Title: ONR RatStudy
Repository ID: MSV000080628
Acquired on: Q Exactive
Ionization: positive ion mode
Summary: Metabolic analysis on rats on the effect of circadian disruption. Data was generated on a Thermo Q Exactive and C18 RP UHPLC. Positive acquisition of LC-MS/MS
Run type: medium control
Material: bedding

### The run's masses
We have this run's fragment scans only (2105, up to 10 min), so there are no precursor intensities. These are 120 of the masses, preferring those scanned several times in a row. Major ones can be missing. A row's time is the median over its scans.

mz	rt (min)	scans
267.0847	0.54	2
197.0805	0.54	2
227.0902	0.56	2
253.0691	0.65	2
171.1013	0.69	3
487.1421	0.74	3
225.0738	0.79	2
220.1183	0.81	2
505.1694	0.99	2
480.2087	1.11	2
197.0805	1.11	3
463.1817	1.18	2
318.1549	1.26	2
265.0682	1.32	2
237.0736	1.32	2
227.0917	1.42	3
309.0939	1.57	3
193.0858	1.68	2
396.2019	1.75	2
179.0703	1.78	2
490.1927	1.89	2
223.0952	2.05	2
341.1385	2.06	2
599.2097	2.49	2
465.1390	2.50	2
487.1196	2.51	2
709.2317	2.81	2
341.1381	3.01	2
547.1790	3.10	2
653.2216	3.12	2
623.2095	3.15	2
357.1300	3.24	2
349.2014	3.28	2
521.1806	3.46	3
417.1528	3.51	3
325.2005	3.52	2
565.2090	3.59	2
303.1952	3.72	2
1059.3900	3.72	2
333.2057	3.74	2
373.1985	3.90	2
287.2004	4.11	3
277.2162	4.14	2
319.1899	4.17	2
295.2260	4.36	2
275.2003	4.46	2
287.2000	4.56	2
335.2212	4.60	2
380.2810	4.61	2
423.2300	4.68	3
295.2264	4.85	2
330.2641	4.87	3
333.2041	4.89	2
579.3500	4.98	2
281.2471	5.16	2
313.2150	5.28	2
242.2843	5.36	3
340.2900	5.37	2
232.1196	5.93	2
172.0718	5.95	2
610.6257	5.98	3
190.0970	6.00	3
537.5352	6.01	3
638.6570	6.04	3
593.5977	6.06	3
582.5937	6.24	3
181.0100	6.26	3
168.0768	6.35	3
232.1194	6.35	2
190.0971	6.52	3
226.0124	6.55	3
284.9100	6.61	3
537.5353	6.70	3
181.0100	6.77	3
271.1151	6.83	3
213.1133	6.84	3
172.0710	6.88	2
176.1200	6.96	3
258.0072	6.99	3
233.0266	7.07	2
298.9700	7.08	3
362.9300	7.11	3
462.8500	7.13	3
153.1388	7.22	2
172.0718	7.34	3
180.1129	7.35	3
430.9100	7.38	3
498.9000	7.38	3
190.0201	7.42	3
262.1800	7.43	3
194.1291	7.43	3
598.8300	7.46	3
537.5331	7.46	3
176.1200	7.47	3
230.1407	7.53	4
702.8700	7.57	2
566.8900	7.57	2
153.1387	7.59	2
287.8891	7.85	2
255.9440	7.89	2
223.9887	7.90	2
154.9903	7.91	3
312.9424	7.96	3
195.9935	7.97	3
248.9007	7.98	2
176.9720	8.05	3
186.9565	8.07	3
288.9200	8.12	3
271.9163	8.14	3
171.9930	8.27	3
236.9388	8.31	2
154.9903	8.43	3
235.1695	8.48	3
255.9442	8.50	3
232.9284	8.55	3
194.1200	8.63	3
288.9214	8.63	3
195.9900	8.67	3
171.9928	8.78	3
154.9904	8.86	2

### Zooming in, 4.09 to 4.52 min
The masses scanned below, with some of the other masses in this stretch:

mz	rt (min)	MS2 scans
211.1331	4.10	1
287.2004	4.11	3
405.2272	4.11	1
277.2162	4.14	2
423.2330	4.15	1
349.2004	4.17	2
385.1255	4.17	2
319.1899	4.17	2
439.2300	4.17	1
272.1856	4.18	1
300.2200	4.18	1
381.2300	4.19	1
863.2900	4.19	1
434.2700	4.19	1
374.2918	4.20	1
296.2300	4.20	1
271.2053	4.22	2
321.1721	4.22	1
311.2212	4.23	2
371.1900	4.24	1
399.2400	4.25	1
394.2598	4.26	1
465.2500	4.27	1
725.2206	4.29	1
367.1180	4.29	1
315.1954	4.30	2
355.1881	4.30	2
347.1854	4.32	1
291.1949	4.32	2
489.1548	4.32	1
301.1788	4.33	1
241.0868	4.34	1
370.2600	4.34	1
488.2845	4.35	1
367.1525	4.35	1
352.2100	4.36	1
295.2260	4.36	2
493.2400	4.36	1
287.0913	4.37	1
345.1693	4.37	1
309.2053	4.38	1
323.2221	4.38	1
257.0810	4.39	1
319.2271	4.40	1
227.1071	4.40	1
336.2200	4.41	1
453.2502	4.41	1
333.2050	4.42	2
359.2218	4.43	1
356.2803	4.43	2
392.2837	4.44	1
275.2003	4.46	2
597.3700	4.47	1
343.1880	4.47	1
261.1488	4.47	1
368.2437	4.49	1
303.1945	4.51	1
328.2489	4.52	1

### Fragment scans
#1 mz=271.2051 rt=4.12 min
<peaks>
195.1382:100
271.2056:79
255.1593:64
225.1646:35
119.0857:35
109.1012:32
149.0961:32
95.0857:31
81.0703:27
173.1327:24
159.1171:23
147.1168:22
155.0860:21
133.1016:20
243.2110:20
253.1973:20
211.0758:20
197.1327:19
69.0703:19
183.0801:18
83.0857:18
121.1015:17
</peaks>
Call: Best ion formula, uncertain: C19H27O+. Confidence 0.79.
Peak formulas, by exact mass:
  m/z 69.0703 C5H9+
  m/z 81.0703 C6H9+
  m/z 83.0857 C6H11+
  m/z 95.0857 C7H11+
  m/z 109.1012 C8H13+
  m/z 119.0857 C9H11+
  m/z 121.1015 C9H13+
  m/z 133.1016 C10H13+
  m/z 147.1168 C11H15+
  m/z 149.0961 C10H13O+
  m/z 155.0860 C12H11+
  m/z 159.1171 C12H15+
  m/z 173.1327 C13H17+
  m/z 197.1327 C15H17+
  m/z 225.1646 C17H21+
  m/z 243.2110 C18H27+
  m/z 271.2056 C19H27O+ (precursor)

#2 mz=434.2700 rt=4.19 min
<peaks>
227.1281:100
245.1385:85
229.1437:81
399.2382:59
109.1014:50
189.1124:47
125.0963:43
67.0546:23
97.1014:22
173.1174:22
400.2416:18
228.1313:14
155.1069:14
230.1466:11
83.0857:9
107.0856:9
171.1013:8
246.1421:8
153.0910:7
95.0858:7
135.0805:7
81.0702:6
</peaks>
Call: Small ions: 109.1014 C8H13+, 107.0856 C8H11+, 97.1014 C7H13+, 95.0858 C7H11+, 83.0857 C6H11+, 81.0702 C6H9+, 67.0546 C5H7+.

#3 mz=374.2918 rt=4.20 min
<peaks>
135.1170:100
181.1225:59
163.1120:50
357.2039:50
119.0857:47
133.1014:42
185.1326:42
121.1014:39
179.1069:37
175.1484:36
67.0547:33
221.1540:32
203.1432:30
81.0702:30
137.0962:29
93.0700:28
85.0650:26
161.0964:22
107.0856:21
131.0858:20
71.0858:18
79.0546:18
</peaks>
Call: Ion C20H40NO5+, likely [M+NH4]+ of C20H36O5; structure open. Confidence 0.91.
Peak formulas, by exact mass:
  m/z 67.0547 C5H7+
  m/z 71.0858 C5H11+
  m/z 79.0546 C6H7+
  m/z 81.0702 C6H9+
  m/z 85.0650 C5H9O+
  m/z 93.0700 C7H9+
  m/z 107.0856 C8H11+
  m/z 119.0857 C9H11+
  m/z 121.1014 C9H13+
  m/z 131.0858 C10H11+
  m/z 133.1014 C10H13+
  m/z 135.1170 C10H15+
  m/z 137.0962 C9H13O+
  m/z 161.0964 C11H13O+
  m/z 163.1120 C11H15O+
  m/z 175.1484 C13H19+
  m/z 179.1069 C11H15O2+
  m/z 181.1225 C11H17O2+
  m/z 185.1326 C14H17+
  m/z 203.1432 C14H19O+

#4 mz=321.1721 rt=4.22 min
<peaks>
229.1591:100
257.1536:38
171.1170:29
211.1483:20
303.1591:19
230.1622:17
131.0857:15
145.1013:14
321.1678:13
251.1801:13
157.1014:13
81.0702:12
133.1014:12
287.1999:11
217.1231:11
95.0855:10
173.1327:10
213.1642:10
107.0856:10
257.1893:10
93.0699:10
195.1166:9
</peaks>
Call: Ion C18H25O5+, likely [M+H]+ of C18H24O5; structure open. Confidence 0.94.
Peak formulas, by exact mass:
  m/z 81.0702 C6H9+
  m/z 93.0699 C7H9+
  m/z 95.0855 C7H11+
  m/z 107.0856 C8H11+
  m/z 131.0857 C10H11+
  m/z 133.1014 C10H13+
  m/z 145.1013 C11H13+
  m/z 157.1014 C12H13+
  m/z 171.1170 C13H15+
  m/z 173.1327 C13H17+
  m/z 195.1166 C15H15+
  m/z 211.1483 C16H19+
  m/z 213.1642 C16H21+
  m/z 217.1231 C14H17O2+
  m/z 229.1591 C16H21O+
  m/z 257.1536 C17H21O2+
  m/z 303.1591 C18H23O4+
  m/z 321.1678 C18H25O5+ (precursor)

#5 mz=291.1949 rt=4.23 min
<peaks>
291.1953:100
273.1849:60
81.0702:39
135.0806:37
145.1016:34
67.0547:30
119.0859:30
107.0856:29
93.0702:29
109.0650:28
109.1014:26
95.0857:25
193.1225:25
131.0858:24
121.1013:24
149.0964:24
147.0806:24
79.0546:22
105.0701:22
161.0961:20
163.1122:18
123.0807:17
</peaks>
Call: Composition C18H27O3+; not identified further. Confidence 1.00.
Peak formulas, by exact mass:
  m/z 67.0547 C5H7+
  m/z 79.0546 C6H7+
  m/z 81.0702 C6H9+
  m/z 93.0702 C7H9+
  m/z 95.0857 C7H11+
  m/z 105.0701 C8H9+
  m/z 107.0856 C8H11+
  m/z 109.0650 C7H9O+
  m/z 109.1014 C8H13+
  m/z 119.0859 C9H11+
  m/z 121.1013 C9H13+
  m/z 123.0807 C8H11O+
  m/z 131.0858 C10H11+
  m/z 135.0806 C9H11O+
  m/z 145.1016 C11H13+
  m/z 147.0806 C10H11O+
  m/z 149.0964 C10H13O+
  m/z 161.0961 C11H13O+
  m/z 163.1122 C11H15O+
  m/z 193.1225 C12H17O2+
  m/z 273.1849 C18H25O2+
  m/z 291.1953 C18H27O3+ (precursor)

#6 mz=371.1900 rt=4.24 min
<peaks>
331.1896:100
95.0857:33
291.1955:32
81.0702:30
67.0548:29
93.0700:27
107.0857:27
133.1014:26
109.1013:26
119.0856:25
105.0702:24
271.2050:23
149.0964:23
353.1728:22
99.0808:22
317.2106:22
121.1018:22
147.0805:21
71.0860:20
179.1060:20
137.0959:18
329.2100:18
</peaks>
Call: Small ions: 133.1014 C10H13+, 121.1018 C9H13+, 119.0856 C9H11+, 109.1013 C8H13+, 107.0857 C8H11+, 105.0702 C8H9+, 99.0808 C6H11O+, 95.0857 C7H11+, 93.0700 C7H9+, 81.0702 C6H9+, 71.0860 C5H11+, 67.0548 C5H7+.

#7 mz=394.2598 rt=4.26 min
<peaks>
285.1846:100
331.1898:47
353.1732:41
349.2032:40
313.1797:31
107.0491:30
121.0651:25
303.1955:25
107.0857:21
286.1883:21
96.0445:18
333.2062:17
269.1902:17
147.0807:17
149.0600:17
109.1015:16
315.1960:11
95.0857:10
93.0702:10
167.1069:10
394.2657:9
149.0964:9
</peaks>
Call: Ion C22H36NO5+, likely [M+NH4]+ of C22H32O5; structure open. Confidence 0.92.
Chance of each structure for C22H32O5 [M+NH4]+:
  7% CCOC1C=C(CCC2(C)C(C)CCC3(C)C(C(=O)O)=CCCC32)C(=O)O1
  4% CCOC1OC(=O)C2=C1C1(C)CCC3C(C)(C(=O)O)CCCC3(C)C1CC2 (in silico)
  3% CCOC12CC3C(CCC4C(C)(C(=O)O)CCCC34C)C(C)C1=CC(=O)O2 (in silico)
  86% none of these
Peak formulas, by exact mass:
  m/z 93.0702 C7H9+
  m/z 95.0857 C7H11+
  m/z 107.0491 C7H7O+
  m/z 107.0857 C8H11+
  m/z 109.1015 C8H13+
  m/z 121.0651 C8H9O+
  m/z 147.0807 C10H11O+
  m/z 149.0600 C9H9O2+
  m/z 149.0964 C10H13O+
  m/z 167.1069 C10H15O2+
  m/z 269.1902 C19H25O+
  m/z 285.1846 C19H25O2+
  m/z 303.1955 C19H27O3+
  m/z 313.1797 C20H25O3+
  m/z 315.1960 C20H27O3+
  m/z 331.1898 C20H27O4+
  m/z 333.2062 C20H29O4+
  m/z 349.2032 C20H29O5+

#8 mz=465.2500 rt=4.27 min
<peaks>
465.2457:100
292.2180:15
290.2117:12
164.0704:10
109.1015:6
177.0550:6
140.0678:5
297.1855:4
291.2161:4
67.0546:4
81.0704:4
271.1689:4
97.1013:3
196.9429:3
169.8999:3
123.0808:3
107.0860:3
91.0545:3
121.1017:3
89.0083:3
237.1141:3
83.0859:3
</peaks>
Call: Small ions: 123.0808 C8H11O+, 121.1017 C9H13+, 109.1015 C8H13+, 107.0860 C8H11+, 97.1013 C7H13+, 91.0545 C7H7+, 83.0859 C6H11+, 81.0704 C6H9+, 67.0546 C5H7+. Formula candidates: C26H33N4O4+, score 0.13.

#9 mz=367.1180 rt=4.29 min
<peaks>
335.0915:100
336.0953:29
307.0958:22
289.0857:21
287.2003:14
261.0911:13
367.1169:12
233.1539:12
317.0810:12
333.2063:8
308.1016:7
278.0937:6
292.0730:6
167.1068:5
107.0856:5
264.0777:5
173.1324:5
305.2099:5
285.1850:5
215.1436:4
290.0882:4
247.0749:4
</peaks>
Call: Ion C21H19O6+, likely [M+H]+ of C21H18O6; structure open. Confidence 0.93.
Peak formulas, by exact mass:
  m/z 107.0856 C8H11+
  m/z 247.0749 C17H11O2+
  m/z 261.0911 C18H13O2+
  m/z 289.0857 C19H13O3+
  m/z 307.0958 C19H15O4+
  m/z 317.0810 C20H13O4+
  m/z 335.0915 C20H15O5+
  m/z 367.1169 C21H19O6+ (precursor)

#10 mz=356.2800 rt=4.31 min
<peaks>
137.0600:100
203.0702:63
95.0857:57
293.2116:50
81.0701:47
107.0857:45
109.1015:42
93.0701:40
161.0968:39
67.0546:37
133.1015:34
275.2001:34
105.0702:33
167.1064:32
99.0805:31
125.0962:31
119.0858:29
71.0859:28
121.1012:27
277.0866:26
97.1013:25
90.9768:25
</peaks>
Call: Ion C20H38NO4+, likely [M+NH4]+ of C20H34O4; structure open. Confidence 0.95.
Peak formulas, by exact mass:
  m/z 67.0546 C5H7+
  m/z 71.0859 C5H11+
  m/z 81.0701 C6H9+
  m/z 93.0701 C7H9+
  m/z 95.0857 C7H11+
  m/z 97.1013 C7H13+
  m/z 99.0805 C6H11O+
  m/z 105.0702 C8H9+
  m/z 107.0857 C8H11+
  m/z 109.1015 C8H13+
  m/z 119.0858 C9H11+
  m/z 121.1012 C9H13+
  m/z 125.0962 C8H13O+
  m/z 133.1015 C10H13+
  m/z 137.0600 C8H9O2+
  m/z 161.0968 C11H13O+
  m/z 167.1064 C10H15O2+
  m/z 275.2001 C18H27O2+
  m/z 293.2116 C18H29O3+

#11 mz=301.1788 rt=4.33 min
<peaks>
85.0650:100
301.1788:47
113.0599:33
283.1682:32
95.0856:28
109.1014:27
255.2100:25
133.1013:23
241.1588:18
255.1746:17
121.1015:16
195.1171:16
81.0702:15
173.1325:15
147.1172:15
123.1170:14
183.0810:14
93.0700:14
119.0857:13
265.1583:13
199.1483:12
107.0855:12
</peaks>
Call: Composition C19H25O3+; not identified further. Confidence 0.99.
Peak formulas, by exact mass:
  m/z 81.0702 C6H9+
  m/z 85.0650 C5H9O+
  m/z 93.0700 C7H9+
  m/z 95.0856 C7H11+
  m/z 107.0855 C8H11+
  m/z 109.1014 C8H13+
  m/z 113.0599 C6H9O2+
  m/z 119.0857 C9H11+
  m/z 121.1015 C9H13+
  m/z 123.1170 C9H15+
  m/z 133.1013 C10H13+
  m/z 147.1172 C11H15+
  m/z 173.1325 C13H17+
  m/z 183.0810 C13H11O+
  m/z 195.1171 C15H15+
  m/z 199.1483 C15H19+
  m/z 241.1588 C17H21O+
  m/z 255.1746 C18H23O+
  m/z 265.1583 C19H21O+
  m/z 283.1682 C19H23O2+
  m/z 301.1788 C19H25O3+ (precursor)

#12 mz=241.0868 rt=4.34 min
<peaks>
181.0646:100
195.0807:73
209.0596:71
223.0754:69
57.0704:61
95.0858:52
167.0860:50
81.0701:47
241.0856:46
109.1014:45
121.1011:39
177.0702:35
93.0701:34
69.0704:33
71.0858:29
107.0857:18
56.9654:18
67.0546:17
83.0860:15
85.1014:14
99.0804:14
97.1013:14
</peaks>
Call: Composition C15H13O3+; not identified further. Confidence 0.94.
Peak formulas, by exact mass:
  m/z 67.0546 C5H7+
  m/z 93.0701 C7H9+
  m/z 167.0860 C13H11+
  m/z 177.0702 C14H9+
  m/z 181.0646 C13H9O+
  m/z 195.0807 C14H11O+
  m/z 209.0596 C14H9O2+
  m/z 223.0754 C15H11O2+
  m/z 241.0856 C15H13O3+ (precursor)

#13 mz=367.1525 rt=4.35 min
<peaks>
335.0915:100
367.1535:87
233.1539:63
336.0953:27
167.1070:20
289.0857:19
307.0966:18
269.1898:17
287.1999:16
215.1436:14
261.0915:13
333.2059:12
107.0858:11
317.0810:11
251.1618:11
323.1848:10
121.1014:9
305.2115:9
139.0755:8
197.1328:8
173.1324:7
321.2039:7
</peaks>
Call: Composition C20H24NaO5+; not identified further. Another ion of the same compound would help confirm this.

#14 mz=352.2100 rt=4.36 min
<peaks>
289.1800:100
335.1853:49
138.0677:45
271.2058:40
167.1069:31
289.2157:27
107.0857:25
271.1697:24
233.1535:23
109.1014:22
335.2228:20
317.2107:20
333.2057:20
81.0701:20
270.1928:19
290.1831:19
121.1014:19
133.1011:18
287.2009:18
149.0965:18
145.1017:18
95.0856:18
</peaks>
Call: Precursor loses NH3 to 335.1853. Small ions: 149.0965 C10H13O+, 145.1017 C11H13+, 133.1011 C10H13+, 121.1014 C9H13+, 109.1014 C8H13+, 107.0857 C8H11+, 95.0856 C7H11+, 81.0701 C6H9+. Formula candidates: C19H30NO5+, score 0.23.

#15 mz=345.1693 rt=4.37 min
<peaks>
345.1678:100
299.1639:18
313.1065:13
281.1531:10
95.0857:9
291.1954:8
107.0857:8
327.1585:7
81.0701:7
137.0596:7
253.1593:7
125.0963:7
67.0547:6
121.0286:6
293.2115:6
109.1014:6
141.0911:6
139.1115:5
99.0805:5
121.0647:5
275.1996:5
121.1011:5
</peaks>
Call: Composition C20H25O5+; not identified further. Confidence 0.95.
Peak formulas, by exact mass:
  m/z 67.0547 C5H7+
  m/z 81.0701 C6H9+
  m/z 95.0857 C7H11+
  m/z 99.0805 C6H11O+
  m/z 107.0857 C8H11+
  m/z 109.1014 C8H13+
  m/z 121.0286 C7H5O2+
  m/z 121.0647 C8H9O+
  m/z 121.1011 C9H13+
  m/z 125.0963 C8H13O+
  m/z 137.0596 C8H9O2+
  m/z 139.1115 C9H15O+
  m/z 141.0911 C8H13O2+
  m/z 253.1593 C18H21O+
  m/z 281.1531 C19H21O2+
  m/z 299.1639 C19H23O3+
  m/z 327.1585 C20H23O4+
  m/z 345.1678 C20H25O5+ (precursor)

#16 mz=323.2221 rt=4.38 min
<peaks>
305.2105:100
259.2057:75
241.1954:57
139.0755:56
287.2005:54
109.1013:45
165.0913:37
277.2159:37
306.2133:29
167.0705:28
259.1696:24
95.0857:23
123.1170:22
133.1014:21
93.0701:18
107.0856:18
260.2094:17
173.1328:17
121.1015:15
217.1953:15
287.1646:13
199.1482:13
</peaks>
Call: Ion C19H31O4+, likely [M+H]+ of C19H30O4; structure open. Confidence 0.85.
Peak formulas, by exact mass:
  m/z 93.0701 C7H9+
  m/z 95.0857 C7H11+
  m/z 107.0856 C8H11+
  m/z 109.1013 C8H13+
  m/z 121.1015 C9H13+
  m/z 123.1170 C9H15+
  m/z 133.1014 C10H13+
  m/z 139.0755 C8H11O2+
  m/z 165.0913 C10H13O2+
  m/z 167.0705 C9H11O3+
  m/z 173.1328 C13H17+
  m/z 217.1953 C16H25+
  m/z 241.1954 C18H25+
  m/z 259.1696 C17H23O2+
  m/z 259.2057 C18H27O+
  m/z 277.2159 C18H29O2+
  m/z 287.2005 C19H27O2+
  m/z 305.2105 C19H29O3+

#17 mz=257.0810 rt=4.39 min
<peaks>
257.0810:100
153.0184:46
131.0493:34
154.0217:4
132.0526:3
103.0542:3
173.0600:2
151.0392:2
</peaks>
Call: [M+H]+, C15H12O4, O=C1CC(c2ccccc2)Oc2cc(O)cc(O)c21, Pinocembrin [level 2].
Peak formulas, by exact mass:
  m/z 103.0542 C8H7+
  m/z 131.0493 C9H7O+
  m/z 151.0392 C8H7O3+
  m/z 153.0184 C7H5O4+
  m/z 173.0600 C11H9O2+
  m/z 257.0810 C15H13O4+ (precursor)

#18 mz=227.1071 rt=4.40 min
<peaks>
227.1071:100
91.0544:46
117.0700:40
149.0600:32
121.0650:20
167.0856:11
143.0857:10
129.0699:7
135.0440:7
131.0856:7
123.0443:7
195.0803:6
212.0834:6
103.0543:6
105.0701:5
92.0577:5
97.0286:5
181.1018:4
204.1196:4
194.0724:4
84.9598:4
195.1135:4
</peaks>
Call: Composition C15H15O2+; not identified further. Confidence 1.00.
Peak formulas, by exact mass:
  m/z 91.0544 C7H7+
  m/z 97.0286 C5H5O2+
  m/z 103.0543 C8H7+
  m/z 105.0701 C8H9+
  m/z 117.0700 C9H9+
  m/z 121.0650 C8H9O+
  m/z 123.0443 C7H7O2+
  m/z 129.0699 C10H9+
  m/z 131.0856 C10H11+
  m/z 135.0440 C8H7O2+
  m/z 143.0857 C11H11+
  m/z 149.0600 C9H9O2+
  m/z 167.0856 C13H11+
  m/z 181.1018 C14H13+
  m/z 195.0803 C14H11O+
  m/z 212.0834 C14H12O2+•
  m/z 227.1071 C15H15O2+ (precursor)

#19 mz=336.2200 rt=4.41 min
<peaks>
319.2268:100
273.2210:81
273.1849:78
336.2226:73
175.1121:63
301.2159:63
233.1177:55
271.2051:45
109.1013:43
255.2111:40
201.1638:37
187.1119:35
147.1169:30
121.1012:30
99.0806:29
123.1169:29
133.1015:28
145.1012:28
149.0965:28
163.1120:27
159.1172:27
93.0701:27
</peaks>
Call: Small ions: 159.1172 C12H15+, 147.1169 C11H15+, 145.1012 C11H13+, 133.1015 C10H13+, 123.1169 C9H15+, 121.1012 C9H13+, 109.1013 C8H13+, 93.0701 C7H9+.

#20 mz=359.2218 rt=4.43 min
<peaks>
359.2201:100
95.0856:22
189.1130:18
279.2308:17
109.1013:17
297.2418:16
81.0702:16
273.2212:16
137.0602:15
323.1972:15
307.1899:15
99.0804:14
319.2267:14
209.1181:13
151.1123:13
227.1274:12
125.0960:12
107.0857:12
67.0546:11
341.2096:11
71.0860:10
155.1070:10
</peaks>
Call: Composition C22H31O4+; not identified further. Confidence 1.00.
Peak formulas, by exact mass:
  m/z 67.0546 C5H7+
  m/z 71.0860 C5H11+
  m/z 81.0702 C6H9+
  m/z 95.0856 C7H11+
  m/z 99.0804 C6H11O+
  m/z 107.0857 C8H11+
  m/z 109.1013 C8H13+
  m/z 125.0960 C8H13O+
  m/z 137.0602 C8H9O2+
  m/z 151.1123 C10H15O+
  m/z 155.1070 C9H15O2+
  m/z 189.1130 C9H17O4+
  m/z 209.1181 C12H17O3+
  m/z 227.1274 C12H19O4+
  m/z 273.2212 C19H29O+
  m/z 307.1899 C18H27O4+
  m/z 341.2096 C22H29O3+
  m/z 359.2201 C22H31O4+ (precursor)

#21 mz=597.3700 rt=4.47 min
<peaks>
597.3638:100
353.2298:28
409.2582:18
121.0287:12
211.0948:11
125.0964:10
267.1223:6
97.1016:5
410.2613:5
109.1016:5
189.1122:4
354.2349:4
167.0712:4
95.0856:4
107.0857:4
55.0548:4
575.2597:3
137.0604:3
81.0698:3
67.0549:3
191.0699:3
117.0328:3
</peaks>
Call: Small ions: 109.1016 C8H13+, 107.0857 C8H11+, 97.1016 C7H13+, 95.0856 C7H11+, 81.0698 C6H9+, 67.0549 C5H7+, 55.0548 C4H7+.

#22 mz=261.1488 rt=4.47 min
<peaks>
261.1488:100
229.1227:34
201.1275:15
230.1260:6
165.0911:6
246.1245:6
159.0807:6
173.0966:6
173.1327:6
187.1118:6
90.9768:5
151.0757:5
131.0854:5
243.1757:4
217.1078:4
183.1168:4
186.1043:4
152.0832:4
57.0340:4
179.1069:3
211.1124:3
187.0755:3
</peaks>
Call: Ion C16H21O3+, likely [M+H]+ of C16H20O3; structure open. Confidence 0.84.
Peak formulas, by exact mass:
  m/z 57.0340 C3H5O+
  m/z 131.0854 C10H11+
  m/z 151.0757 C9H11O2+
  m/z 152.0832 C9H12O2+•
  m/z 159.0807 C11H11O+
  m/z 165.0911 C10H13O2+
  m/z 173.0966 C12H13O+
  m/z 173.1327 C13H17+
  m/z 179.1069 C11H15O2+
  m/z 183.1168 C14H15+
  m/z 186.1043 C13H14O+•
  m/z 187.0755 C12H11O2+
  m/z 187.1118 C13H15O+
  m/z 201.1275 C14H17O+
  m/z 211.1124 C15H15O+
  m/z 229.1227 C15H17O2+
  m/z 246.1245 C15H18O3+•
  m/z 261.1488 C16H21O3+ (precursor)

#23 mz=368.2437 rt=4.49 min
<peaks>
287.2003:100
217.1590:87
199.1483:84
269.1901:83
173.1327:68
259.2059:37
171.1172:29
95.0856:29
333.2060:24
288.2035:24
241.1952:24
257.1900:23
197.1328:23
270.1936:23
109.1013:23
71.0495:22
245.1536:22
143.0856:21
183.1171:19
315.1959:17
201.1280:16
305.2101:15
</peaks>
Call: Ion C20H34NO5+, likely [M+NH4]+ of C20H30O5; structure open. Confidence 0.98.
Peak formulas, by exact mass:
  m/z 71.0495 C4H7O+
  m/z 95.0856 C7H11+
  m/z 109.1013 C8H13+
  m/z 143.0856 C11H11+
  m/z 171.1172 C13H15+
  m/z 173.1327 C13H17+
  m/z 183.1171 C14H15+
  m/z 197.1328 C15H17+
  m/z 199.1483 C15H19+
  m/z 201.1280 C14H17O+
  m/z 217.1590 C15H21O+
  m/z 241.1952 C18H25+
  m/z 257.1900 C18H25O+
  m/z 259.2059 C18H27O+
  m/z 269.1901 C19H25O+
  m/z 287.2003 C19H27O2+
  m/z 305.2101 C19H29O3+
  m/z 315.1959 C20H27O3+
  m/z 333.2060 C20H29O4+

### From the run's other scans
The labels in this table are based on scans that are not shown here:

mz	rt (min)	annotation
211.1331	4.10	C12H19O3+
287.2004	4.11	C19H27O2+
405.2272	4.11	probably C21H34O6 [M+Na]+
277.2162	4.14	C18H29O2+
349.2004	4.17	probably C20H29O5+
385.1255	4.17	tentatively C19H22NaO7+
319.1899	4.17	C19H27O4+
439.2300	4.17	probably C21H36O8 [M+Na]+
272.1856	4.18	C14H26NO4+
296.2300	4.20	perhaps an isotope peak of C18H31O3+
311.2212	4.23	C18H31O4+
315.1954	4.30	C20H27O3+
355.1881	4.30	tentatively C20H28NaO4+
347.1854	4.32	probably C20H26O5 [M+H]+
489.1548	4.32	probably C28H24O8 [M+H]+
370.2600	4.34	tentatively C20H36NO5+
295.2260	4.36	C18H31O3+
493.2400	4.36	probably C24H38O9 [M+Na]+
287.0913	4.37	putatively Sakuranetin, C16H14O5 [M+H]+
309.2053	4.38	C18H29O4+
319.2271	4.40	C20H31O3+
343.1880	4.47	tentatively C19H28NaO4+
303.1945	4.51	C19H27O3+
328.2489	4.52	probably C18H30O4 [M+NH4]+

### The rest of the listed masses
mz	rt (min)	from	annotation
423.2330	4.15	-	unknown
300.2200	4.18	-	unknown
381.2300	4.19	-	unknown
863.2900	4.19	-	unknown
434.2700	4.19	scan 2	unknown
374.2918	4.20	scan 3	probably C20H36O5 [M+NH4]+
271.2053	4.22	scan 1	tentatively C19H27O+
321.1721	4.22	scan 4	probably C18H24O5 [M+H]+
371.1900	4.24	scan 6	unknown
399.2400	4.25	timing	probably [M+H-H2O]+ of the molecule that gives 439.2300 (C21H36O8)
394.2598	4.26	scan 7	probably C22H32O5 [M+NH4]+
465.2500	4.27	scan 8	unknown
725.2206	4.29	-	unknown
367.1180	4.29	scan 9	probably C21H18O6 [M+H]+
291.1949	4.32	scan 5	C18H27O3+
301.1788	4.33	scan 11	C19H25O3+
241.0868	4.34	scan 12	C15H13O3+
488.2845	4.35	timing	probably [M+NH4]+ of the molecule that gives 493.2400 (C24H38O9)
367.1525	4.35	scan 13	probably C20H24NaO5+
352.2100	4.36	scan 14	unknown
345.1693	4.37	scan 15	C20H25O5+
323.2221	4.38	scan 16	probably C19H30O4 [M+H]+
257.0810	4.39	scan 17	putatively Pinocembrin, C15H12O4 [M+H]+
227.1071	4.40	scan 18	C15H15O2+
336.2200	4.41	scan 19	unknown
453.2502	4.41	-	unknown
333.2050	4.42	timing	probably [M+H-H2O]+ of the molecule that gives 368.2437 (C20H30O5)
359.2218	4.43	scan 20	C22H31O4+
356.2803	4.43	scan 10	probably C20H34O4 [M+NH4]+
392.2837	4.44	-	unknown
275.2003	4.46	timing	probably [M+H-2H2O]+ of the molecule that gives 328.2489 (C18H30O4)
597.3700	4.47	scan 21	unknown
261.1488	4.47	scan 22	probably C16H20O3 [M+H]+
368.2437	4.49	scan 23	probably C20H30O5 [M+NH4]+

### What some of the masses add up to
- At 4.17 min, 2 masses probably come from one molecule, C21H36O8: 439.2300 [M+Na]+ and 399.2400 [M+H-H2O]+.
- At 4.36 min, 2 masses probably come from one molecule, C24H38O9: 493.2400 [M+Na]+ and 488.2845 [M+NH4]+.
- At 4.49 min, 2 masses probably come from one molecule, C20H30O5: 368.2437 [M+NH4]+ and 333.2050 [M+H-H2O]+.
- At 4.52 min, 2 masses probably come from one molecule, C18H30O4: 328.2489 [M+NH4]+ and 275.2003 [M+H-2H2O]+.